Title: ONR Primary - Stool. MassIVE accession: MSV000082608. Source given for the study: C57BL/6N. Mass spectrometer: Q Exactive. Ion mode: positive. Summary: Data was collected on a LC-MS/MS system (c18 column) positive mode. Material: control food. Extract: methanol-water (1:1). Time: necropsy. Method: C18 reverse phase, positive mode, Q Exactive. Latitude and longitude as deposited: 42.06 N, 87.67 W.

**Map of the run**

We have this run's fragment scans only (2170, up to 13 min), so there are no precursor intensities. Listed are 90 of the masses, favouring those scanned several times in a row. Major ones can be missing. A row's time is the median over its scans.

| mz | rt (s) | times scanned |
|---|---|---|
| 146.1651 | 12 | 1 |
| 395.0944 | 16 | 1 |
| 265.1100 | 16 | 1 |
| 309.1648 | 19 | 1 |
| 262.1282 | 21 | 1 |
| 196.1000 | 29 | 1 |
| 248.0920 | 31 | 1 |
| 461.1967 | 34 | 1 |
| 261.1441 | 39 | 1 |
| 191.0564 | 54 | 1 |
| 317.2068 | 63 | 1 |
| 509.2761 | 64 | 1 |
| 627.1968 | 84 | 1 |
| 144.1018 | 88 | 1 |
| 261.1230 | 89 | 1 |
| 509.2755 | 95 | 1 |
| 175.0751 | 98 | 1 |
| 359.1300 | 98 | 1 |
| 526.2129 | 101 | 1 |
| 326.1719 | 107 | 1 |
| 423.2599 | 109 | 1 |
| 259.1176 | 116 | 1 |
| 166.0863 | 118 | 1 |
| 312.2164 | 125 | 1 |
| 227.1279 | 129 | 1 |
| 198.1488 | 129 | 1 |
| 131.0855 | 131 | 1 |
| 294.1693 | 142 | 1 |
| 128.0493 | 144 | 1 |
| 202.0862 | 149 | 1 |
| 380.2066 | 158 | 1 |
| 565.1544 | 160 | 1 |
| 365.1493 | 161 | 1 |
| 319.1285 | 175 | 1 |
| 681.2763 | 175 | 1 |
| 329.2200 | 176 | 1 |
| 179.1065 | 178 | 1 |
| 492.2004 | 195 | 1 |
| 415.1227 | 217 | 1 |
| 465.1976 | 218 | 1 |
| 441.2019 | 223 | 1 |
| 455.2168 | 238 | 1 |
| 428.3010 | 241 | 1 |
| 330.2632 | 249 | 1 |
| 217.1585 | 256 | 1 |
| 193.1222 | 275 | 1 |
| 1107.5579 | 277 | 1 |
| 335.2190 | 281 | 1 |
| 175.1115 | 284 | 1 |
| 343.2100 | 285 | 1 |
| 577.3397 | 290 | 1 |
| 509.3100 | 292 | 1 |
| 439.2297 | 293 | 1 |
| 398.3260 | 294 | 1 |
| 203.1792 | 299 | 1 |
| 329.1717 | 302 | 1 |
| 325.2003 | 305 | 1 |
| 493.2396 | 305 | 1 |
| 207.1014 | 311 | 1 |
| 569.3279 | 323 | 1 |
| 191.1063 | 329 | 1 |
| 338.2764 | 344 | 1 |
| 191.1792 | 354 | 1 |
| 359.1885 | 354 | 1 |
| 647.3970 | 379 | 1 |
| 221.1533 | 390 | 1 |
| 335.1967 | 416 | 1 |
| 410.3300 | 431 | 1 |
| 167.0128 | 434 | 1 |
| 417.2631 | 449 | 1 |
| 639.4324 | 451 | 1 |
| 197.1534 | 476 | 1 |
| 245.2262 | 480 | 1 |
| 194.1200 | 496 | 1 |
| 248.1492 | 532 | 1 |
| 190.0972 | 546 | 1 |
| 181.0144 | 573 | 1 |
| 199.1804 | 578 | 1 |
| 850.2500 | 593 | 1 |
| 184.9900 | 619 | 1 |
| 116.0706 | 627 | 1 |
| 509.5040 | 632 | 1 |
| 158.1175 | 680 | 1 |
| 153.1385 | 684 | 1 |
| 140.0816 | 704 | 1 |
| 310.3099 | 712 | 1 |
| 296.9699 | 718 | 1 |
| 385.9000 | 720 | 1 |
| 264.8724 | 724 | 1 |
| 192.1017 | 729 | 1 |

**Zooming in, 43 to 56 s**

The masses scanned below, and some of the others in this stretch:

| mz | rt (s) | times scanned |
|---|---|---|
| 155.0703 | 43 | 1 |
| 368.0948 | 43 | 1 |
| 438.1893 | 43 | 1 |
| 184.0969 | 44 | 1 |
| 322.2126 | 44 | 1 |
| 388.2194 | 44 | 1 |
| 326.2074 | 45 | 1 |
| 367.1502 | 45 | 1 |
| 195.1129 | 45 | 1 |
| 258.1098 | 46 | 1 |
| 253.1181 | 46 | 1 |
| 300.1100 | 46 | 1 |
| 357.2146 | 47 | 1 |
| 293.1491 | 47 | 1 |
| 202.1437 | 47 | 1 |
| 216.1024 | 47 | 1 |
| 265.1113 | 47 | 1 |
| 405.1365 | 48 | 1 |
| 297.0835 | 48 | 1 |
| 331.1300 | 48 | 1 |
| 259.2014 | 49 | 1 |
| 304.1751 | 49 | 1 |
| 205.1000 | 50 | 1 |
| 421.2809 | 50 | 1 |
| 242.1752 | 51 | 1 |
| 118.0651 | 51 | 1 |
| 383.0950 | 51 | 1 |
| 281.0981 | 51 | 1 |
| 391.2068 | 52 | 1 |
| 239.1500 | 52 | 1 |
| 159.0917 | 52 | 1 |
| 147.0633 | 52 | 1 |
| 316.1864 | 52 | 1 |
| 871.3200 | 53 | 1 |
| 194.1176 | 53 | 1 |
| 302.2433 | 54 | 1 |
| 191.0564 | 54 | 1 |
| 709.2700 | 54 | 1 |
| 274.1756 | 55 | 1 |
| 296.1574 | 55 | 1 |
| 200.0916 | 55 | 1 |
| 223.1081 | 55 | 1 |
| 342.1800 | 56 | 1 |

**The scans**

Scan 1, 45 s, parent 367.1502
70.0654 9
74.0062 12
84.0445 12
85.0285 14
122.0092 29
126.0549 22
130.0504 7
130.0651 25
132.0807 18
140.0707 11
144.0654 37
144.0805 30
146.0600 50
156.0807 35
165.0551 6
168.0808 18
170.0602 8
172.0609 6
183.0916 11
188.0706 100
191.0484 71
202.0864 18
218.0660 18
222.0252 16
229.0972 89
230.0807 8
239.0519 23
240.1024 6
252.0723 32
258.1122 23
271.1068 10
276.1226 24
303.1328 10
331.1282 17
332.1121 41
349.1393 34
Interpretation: Likely 1-beta-D-Glucopyranosyl-L-tryptophan, NC(Cc1cn(C2OC(CO)C(O)C(O)C2O)c2ccccc12)C(=O)O or a close isomer (C17H22N2O7, [M+H]+). Confidence 0.82.
Peak assignments:
- m/z 70.0654 C4H8N+
- m/z 84.0445 C4H6NO+
- m/z 85.0285 C4H5O2+
- m/z 122.0092 C2H4NO5+
- m/z 126.0549 C6H8NO2+
- m/z 130.0504 C5H8NO3+
- m/z 130.0651 C9H8N+
- m/z 132.0807 C9H10N+
- m/z 140.0707 C7H10NO2+
- m/z 144.0654 C6H10NO3+
- m/z 144.0805 C10H10N+
- m/z 146.0600 C9H8NO+
- m/z 156.0807 C11H10N+
- m/z 165.0551 C9H9O3+
- m/z 168.0808 C12H10N+
- m/z 170.0602 C11H8NO+
- m/z 172.0609 C7H10NO4+
- m/z 183.0916 C12H11N2+
- m/z 188.0706 C11H10NO2+
- m/z 202.0864 C12H12NO2+
- m/z 218.0660 C8H12NO6+
- m/z 229.0972 C13H13N2O2+
- m/z 230.0807 C13H12NO3+
- m/z 240.1024 C15H14NO2+
- m/z 258.1122 C15H16NO3+
- m/z 271.1068 C15H15N2O3+
- m/z 276.1226 C15H18NO4+ (C2H5NO3 lost)
- m/z 303.1328 C16H19N2O4+ (CH2O2 + H2O lost)
- m/z 331.1282 C17H19N2O5+ (2 H2O lost)
- m/z 332.1121 C17H18NO6+ (H2O + NH3 lost)
- m/z 349.1393 C17H21N2O6+ (H2O lost)

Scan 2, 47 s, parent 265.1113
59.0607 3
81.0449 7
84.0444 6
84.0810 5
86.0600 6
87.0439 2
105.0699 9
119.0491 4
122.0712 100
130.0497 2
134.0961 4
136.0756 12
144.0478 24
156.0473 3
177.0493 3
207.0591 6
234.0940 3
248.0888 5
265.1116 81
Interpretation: Ion formula probably C12H17N4OS+. Confidence 0.80.
Peak assignments:
- m/z 81.0449 C4H5N2+
- m/z 84.0444 C4H6NO+
- m/z 84.0810 C5H10N+
- m/z 86.0600 C4H8NO+
- m/z 105.0699 C8H9+
- m/z 119.0491 C8H7O+
- m/z 122.0712 C6H8N3+
- m/z 134.0961 C9H12N+
- m/z 136.0756 C8H10NO+
- m/z 144.0478 C6H10NOS+
- m/z 207.0591 C10H11N2OS+ (C2H6N2 lost)
- m/z 265.1116 C12H17N4OS+ precursor

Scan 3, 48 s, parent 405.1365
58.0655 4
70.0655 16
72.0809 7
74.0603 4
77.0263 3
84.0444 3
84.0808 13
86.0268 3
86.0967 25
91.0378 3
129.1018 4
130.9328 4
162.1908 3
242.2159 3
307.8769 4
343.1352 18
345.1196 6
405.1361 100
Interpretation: Low-mass fragments fit 129.1018 C6H13N2O+, 86.0967 C5H12N+, 84.0808 C5H10N+, 84.0444 C4H6NO+, 74.0603 C3H8NO+, 72.0809 C4H10N+, 70.0655 C4H8N+, 58.0655 C3H8N+. No formula scored well. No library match.

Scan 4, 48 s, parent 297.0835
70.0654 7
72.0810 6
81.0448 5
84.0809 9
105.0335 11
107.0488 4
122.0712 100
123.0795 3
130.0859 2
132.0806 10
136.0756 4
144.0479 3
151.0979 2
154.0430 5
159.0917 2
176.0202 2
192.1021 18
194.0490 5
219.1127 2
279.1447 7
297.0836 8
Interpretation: Ion formula probably C12H17N4OS2+. Confidence 0.70. Class: Diazines.
Possible structures (probability):
- Cc1ncc(Cn2c(C)c(CCO)sc2=S)c(N)n1 as [M+H]+, p=11%
- Cc1ncc(C[n+]2csc(CCOS)c2C)c(N)n1 as [M]+, p=10%
- other, p=79%
Peak assignments:
- m/z 70.0654 C4H8N+
- m/z 72.0810 C4H10N+
- m/z 81.0448 C4H5N2+
- m/z 84.0809 C5H10N+
- m/z 105.0335 C7H5O+
- m/z 107.0488 C7H7O+
- m/z 122.0712 C6H8N3+
- m/z 132.0806 C9H10N+
- m/z 136.0756 C8H10NO+
- m/z 154.0430 C6H8N3S+
- m/z 297.0836 C12H17N4OS2+ precursor

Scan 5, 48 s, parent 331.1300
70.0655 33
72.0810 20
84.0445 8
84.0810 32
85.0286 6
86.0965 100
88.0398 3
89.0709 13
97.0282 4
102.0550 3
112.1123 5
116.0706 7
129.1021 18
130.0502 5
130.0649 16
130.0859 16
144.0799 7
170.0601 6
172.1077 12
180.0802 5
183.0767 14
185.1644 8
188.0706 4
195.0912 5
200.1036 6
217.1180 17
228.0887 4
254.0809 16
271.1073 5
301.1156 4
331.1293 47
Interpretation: Appears at about the same time as scan 1, and together they fit one molecule, C17H22N2O7, as [M+H]+ there and [M+H-2H2O]+ here. Without that clue: Low-mass fragments fit 130.0859 C6H12NO2+, 130.0649 C9H8N+, 129.1021 C6H13N2O+, 116.0706 C5H10NO2+, 89.0709 C3H9N2O+, 86.0965 C5H12N+, 85.0286 C4H5O2+, 84.0810 C5H10N+, 84.0445 C4H6NO+, 72.0810 C4H10N+, 70.0655 C4H8N+. No formula scored well. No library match.

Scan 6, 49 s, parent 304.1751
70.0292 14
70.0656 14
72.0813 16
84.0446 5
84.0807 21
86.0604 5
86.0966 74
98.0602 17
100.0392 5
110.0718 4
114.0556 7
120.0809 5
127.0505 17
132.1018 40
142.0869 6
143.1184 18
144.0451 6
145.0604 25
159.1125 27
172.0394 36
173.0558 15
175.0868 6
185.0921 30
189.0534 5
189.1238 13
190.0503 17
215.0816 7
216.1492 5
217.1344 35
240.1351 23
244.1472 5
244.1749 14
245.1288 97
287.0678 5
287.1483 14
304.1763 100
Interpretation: Ion formula probably C15H22N5O2+. Confidence 0.64.
Possible structures for C15H21N5O2 [M+H]+ (probability):
- N=C(N)NCCCC1NC(=O)C(Cc2ccccc2)NC1=O, p=41%
- other, p=59%
Peak assignments:
- m/z 70.0292 C3H4NO+
- m/z 70.0656 C4H8N+
- m/z 72.0813 C4H10N+
- m/z 84.0446 C4H6NO+
- m/z 84.0807 C5H10N+
- m/z 86.0604 C4H8NO+
- m/z 86.0966 C5H12N+
- m/z 98.0602 C5H8NO+
- m/z 100.0392 C4H6NO2+
- m/z 110.0718 C5H8N3+
- m/z 114.0556 C5H8NO2+
- m/z 120.0809 C8H10N+
- m/z 127.0505 C5H7N2O2+
- m/z 132.1018 C6H14NO2+
- m/z 142.0869 C7H12NO2+
- m/z 143.1184 C7H15N2O+
- m/z 144.0451 C9H6NO+
- m/z 159.1125 C7H15N2O2+
- m/z 172.0394 C10H6NO2+
- m/z 175.0868 C10H11N2O+
- m/z 215.0816 C12H11N2O2+ (C3H11N3 lost)
- m/z 216.1492 C13H18N3+ (C2H4N2O2 lost)
- m/z 217.1344 C13H17N2O+ (C2H5N3O lost)
- m/z 245.1288 C14H17N2O2+ (CH5N3 lost)
- m/z 304.1763 C15H22N5O2+ precursor

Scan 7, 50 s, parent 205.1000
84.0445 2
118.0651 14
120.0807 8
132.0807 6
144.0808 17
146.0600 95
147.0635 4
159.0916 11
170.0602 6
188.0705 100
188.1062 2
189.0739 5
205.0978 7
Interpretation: No formula scored well. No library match.

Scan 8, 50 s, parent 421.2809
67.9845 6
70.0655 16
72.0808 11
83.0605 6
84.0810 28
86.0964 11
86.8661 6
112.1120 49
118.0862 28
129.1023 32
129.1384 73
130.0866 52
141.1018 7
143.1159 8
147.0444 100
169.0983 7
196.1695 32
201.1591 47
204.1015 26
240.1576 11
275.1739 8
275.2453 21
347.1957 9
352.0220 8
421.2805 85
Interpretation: Low-mass fragments fit 141.1018 C7H13N2O+, 130.0866 C6H12NO2+, 129.1384 C7H17N2+, 129.1023 C6H13N2O+, 118.0862 C5H12NO2+, 112.1120 C7H14N+, 86.0964 C5H12N+, 84.0810 C5H10N+, 83.0605 C4H7N2+, 72.0808 C4H10N+, 70.0655 C4H8N+. Tentative formulas, best first: C22H37N4O4+ 0.19. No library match.

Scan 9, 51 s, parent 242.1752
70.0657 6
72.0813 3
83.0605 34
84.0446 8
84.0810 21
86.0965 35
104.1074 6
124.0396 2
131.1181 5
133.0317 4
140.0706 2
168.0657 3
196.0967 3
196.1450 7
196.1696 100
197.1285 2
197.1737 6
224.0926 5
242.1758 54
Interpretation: C13H24NO3+; most likely C13H23NO3 as [M+H]+. No structure assigned. Confidence 0.83. Class: Carboxylic acids and derivatives.
Peak assignments:
- m/z 70.0657 C4H8N+
- m/z 84.0446 C4H6NO+
- m/z 84.0810 C5H10N+
- m/z 86.0965 C5H12N+
- m/z 104.1074 C5H14NO+
- m/z 196.1696 C12H22NO+ (CH2O2 lost)
- m/z 242.1758 C13H24NO3+ precursor

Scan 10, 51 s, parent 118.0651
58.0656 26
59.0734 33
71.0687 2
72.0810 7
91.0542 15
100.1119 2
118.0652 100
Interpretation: The ion is C8H8N+. A better scan would help confirm this.

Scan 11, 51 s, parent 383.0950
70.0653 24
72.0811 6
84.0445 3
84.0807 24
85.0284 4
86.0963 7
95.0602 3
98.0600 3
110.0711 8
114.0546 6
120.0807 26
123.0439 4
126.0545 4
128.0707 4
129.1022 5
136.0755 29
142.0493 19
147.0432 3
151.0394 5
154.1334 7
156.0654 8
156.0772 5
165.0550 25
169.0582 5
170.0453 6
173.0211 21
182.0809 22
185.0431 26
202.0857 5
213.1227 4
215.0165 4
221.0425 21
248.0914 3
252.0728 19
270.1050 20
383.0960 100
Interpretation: Losses from the precursor: C6H10O5 to 221.0425. Low-mass fragments fit 156.0654 C7H10NO3+, 154.1334 C8H16N3+, 142.0493 C6H8NO3+, 136.0755 C8H10NO+, 129.1022 C6H13N2O+, 128.0707 C6H10NO2+, 126.0545 C6H8NO2+, 123.0439 C7H7O2+, 120.0807 C8H10N+, 114.0546 C5H8NO2+, 110.0711 C5H8N3+, 98.0600 C5H8NO+, 95.0602 C5H7N2+, 86.0963 C5H12N+, 85.0284 C4H5O2+, 84.0807 C5H10N+, 84.0445 C4H6NO+, 72.0811 C4H10N+, 70.0653 C4H8N+. No formula scored well. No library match.

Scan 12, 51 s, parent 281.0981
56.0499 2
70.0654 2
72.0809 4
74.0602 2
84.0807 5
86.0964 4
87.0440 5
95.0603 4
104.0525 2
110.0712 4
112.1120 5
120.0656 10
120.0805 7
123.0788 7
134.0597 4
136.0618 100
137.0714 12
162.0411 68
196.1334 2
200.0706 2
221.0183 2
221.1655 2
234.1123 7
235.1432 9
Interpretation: Likely 3-hydroxy-2-(7H-purin-6-ylcarbamoylamino)butanoic acid, CC(O)C(NC(=O)Nc1ncnc2nc[nH]c12)C(=O)O (C10H12N6O4, [M+H]+). Confidence 0.70.
Possible structures for C10H12N6O4 [M+H]+ (probability):
- 3-hydroxy-2-(7H-purin-6-ylcarbamoylamino)butanoic acid, CC(O)C(NC(=O)Nc1ncnc2nc[nH]c12)C(=O)O, p=70%
- other, p=30%
Peak assignments:
- m/z 84.0807 C5H10N+
- m/z 87.0440 C4H7O2+
- m/z 120.0656 C4H10NO3+
- m/z 136.0618 C5H6N5+ protonated adenine
- m/z 137.0714 C7H9N2O+
- m/z 162.0411 C6H4N5O+

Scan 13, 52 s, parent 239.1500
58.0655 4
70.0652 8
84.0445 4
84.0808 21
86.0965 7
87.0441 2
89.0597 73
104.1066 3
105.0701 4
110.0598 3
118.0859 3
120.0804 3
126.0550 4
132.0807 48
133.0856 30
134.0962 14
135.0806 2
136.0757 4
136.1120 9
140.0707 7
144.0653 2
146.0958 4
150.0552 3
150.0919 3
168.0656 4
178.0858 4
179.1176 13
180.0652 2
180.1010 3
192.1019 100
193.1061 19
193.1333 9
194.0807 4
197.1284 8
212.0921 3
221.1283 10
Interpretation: Low-mass fragments fit 140.0707 C7H10NO2+, 136.1120 C9H14N+, 134.0962 C9H12N+, 133.0856 C6H13O3+, 132.0807 C9H10N+, 89.0597 C4H9O2+, 86.0965 C5H12N+, 84.0808 C5H10N+, 70.0652 C4H8N+. No formula scored well. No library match.

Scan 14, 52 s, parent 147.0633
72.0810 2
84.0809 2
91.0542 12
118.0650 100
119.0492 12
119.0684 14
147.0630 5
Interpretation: No formula scored well. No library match.

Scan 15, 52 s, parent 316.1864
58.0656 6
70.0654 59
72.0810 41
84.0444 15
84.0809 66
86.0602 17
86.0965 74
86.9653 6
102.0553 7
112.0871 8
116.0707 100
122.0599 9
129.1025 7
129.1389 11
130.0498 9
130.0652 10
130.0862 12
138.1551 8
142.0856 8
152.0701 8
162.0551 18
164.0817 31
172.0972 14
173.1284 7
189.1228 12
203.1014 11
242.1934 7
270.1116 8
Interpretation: Tentatively Leu-Ser-Pro, CC(C)CC(N)C(=O)NC(CO)C(=O)N1CCCC1C(=O)O or a related isomer (C14H25N3O5, [M+H]+). Confidence 0.50.
Possible structures for C14H25N3O5 [M+H]+ (probability):
- Leu-Ser-Pro, CC(C)CC(N)C(=O)NC(CO)C(=O)N1CCCC1C(=O)O, p=27%
- Ser-Ile-Pro, CCC(C)C(NC(=O)C(N)CO)C(=O)N1CCCC1C(=O)O, p=8%
- Ser-Leu-Pro, CC(C)CC(NC(=O)C(N)CO)C(=O)N1CCCC1C(=O)O, p=6%
- Ile-Ser-Pro, CCC(C)C(N)C(=O)NC(CO)C(=O)N1CCCC1C(=O)O, p=4%
- other, p=55%
Peak assignments:
- m/z 58.0656 C3H8N+
- m/z 70.0654 C4H8N+
- m/z 72.0810 C4H10N+
- m/z 84.0444 C4H6NO+
- m/z 84.0809 C5H10N+
- m/z 86.0602 C4H8NO+
- m/z 86.0965 C5H12N+
- m/z 102.0553 C4H8NO2+
- m/z 112.0871 C5H10N3+
- m/z 116.0707 C5H10NO2+
- m/z 122.0599 C7H8NO+
- m/z 129.1025 C6H13N2O+
- m/z 129.1389 C7H17N2+
- m/z 130.0498 C5H8NO3+
- m/z 130.0652 C9H8N+
- m/z 130.0862 C6H12NO2+
- m/z 142.0856 C7H12NO2+
- m/z 152.0701 C8H10NO2+
- m/z 162.0551 C9H8NO2+
- m/z 164.0817 C8H10N3O+
- m/z 172.0972 C8H14NO3+
- m/z 173.1284 C8H17N2O2+
- m/z 189.1228 C8H17N2O3+

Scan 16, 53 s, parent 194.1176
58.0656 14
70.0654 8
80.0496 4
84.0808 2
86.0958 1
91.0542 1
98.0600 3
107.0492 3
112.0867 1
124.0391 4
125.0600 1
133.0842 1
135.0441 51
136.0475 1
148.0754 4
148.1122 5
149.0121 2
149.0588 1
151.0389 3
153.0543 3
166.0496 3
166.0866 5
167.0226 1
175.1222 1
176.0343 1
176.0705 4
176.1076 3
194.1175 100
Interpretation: C11H16NO2+; most likely C11H15NO2 as [M+H]+. No structure assigned. Confidence 0.82.
Peak assignments:
- m/z 58.0656 C3H8N+
- m/z 70.0654 C4H8N+
- m/z 80.0496 C5H6N+
- m/z 98.0600 C5H8NO+ (C6H8O lost)
- m/z 107.0492 C7H7O+ (C4H9NO lost)
- m/z 124.0391 C6H6NO2+ (C5H10 lost)
- m/z 135.0441 C8H7O2+ (C3H9N lost)
- m/z 148.0754 C9H10NO+ (C2H6O lost)
- m/z 148.1122 C10H14N+ (CH2O2 lost)
- m/z 166.0866 C9H12NO2+ (C2H4 lost)
- m/z 176.1076 C11H14NO+ (H2O lost)
- m/z 194.1175 C11H16NO2+ precursor

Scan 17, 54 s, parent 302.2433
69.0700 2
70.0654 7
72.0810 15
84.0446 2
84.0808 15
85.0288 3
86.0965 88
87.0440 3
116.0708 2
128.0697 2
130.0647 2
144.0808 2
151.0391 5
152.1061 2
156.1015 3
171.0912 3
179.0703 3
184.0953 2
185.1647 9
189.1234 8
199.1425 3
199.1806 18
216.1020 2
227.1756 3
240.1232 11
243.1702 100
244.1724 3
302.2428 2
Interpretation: Ion formula probably C15H32N3O3+. The call may need more than this one scan. Confidence 0.51.
Peak assignments:
- m/z 70.0654 C4H8N+
- m/z 72.0810 C4H10N+
- m/z 84.0808 C5H10N+
- m/z 86.0965 C5H12N+
- m/z 151.0391 C8H7O3+
- m/z 185.1647 C10H21N2O+
- m/z 189.1234 C8H17N2O3+
- m/z 199.1806 C11H23N2O+
- m/z 243.1702 C12H23N2O3+ (C3H9N lost)
- m/z 302.2428 C15H32N3O3+ precursor

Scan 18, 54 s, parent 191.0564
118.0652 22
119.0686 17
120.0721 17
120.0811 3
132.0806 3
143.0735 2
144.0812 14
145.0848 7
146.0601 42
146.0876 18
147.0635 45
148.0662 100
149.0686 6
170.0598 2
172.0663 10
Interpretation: Low-mass fragments fit 118.0652 C8H8N+. No formula scored well. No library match.

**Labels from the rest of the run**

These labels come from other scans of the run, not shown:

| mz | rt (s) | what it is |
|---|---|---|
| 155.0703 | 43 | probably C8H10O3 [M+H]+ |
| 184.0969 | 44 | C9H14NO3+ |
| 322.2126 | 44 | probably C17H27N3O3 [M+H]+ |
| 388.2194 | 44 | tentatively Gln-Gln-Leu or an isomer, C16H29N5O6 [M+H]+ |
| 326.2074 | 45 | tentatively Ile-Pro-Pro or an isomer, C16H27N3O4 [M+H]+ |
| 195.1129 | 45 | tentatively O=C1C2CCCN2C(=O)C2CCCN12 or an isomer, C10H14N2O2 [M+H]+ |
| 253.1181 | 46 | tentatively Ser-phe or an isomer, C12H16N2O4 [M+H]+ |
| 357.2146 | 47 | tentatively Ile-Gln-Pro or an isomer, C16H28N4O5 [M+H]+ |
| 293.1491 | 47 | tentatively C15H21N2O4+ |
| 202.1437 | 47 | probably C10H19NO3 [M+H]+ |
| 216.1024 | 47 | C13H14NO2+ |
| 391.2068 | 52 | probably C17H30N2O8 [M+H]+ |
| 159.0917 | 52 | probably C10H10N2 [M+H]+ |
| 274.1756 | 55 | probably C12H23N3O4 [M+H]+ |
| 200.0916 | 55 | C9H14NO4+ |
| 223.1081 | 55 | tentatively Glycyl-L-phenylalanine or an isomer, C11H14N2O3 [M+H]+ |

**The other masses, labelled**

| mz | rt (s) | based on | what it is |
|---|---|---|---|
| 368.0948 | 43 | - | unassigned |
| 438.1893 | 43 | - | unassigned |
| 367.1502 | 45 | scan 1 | likely 1-beta-D-Glucopyranosyl-L-tryptophan or an isomer, C17H22N2O7 [M+H]+ |
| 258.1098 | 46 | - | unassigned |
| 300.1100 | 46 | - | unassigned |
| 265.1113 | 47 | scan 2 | tentatively C12H17N4OS+ |
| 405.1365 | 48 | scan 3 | unassigned |
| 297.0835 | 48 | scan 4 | tentatively C12H17N4OS2+ |
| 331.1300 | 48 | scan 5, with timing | probably [M+H-2H2O]+ of the molecule that gives 367.1502 (likely 1-beta-D-Glucopyranosyl-L-tryptophan or an isomer) |
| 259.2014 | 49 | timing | probably [M+NH4]+ of the molecule that gives 242.1752 (C13H23NO3) |
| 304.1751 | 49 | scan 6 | tentatively C15H22N5O2+ |
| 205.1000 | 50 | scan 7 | unassigned |
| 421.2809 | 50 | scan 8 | unassigned |
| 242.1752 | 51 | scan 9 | probably C13H23NO3 [M+H]+ |
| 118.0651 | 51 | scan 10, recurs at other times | probably C8H8N+ (perhaps background, or a peak's tail) |
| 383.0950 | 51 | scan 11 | unassigned |
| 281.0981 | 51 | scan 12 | likely 3-hydroxy-2-(7H-purin-6-ylcarbamoylamino)butanoic acid, C10H12N6O4 [M+H]+ |
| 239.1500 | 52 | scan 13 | unassigned |
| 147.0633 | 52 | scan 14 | unassigned |
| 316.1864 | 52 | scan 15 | tentatively Leu-Ser-Pro or an isomer, C14H25N3O5 [M+H]+ |
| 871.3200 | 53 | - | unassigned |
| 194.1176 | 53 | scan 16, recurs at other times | probably C11H15NO2 [M+H]+ (perhaps background, or a peak's tail) |
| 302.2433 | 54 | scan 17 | tentatively C15H32N3O3+ |
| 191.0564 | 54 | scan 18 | unassigned |
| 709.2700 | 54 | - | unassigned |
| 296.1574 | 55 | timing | probably [M+Na]+ of the molecule that gives 274.1756 (C12H23N3O4) |
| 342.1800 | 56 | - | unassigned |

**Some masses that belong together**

- At 45 s, 2 masses probably come from one molecule, likely 1-beta-D-Glucopyranosyl-L-tryptophan or an isomer (C17H22N2O7): 367.1502 [M+H]+ and 331.1300 [M+H-2H2O]+.
- At 51 s, 2 masses probably come from one molecule, C13H23NO3: 242.1752 [M+H]+ and 259.2014 [M+NH4]+.
- At 55 s, 2 masses probably come from one molecule, C12H23N3O4: 274.1756 [M+H]+ and 296.1574 [M+Na]+.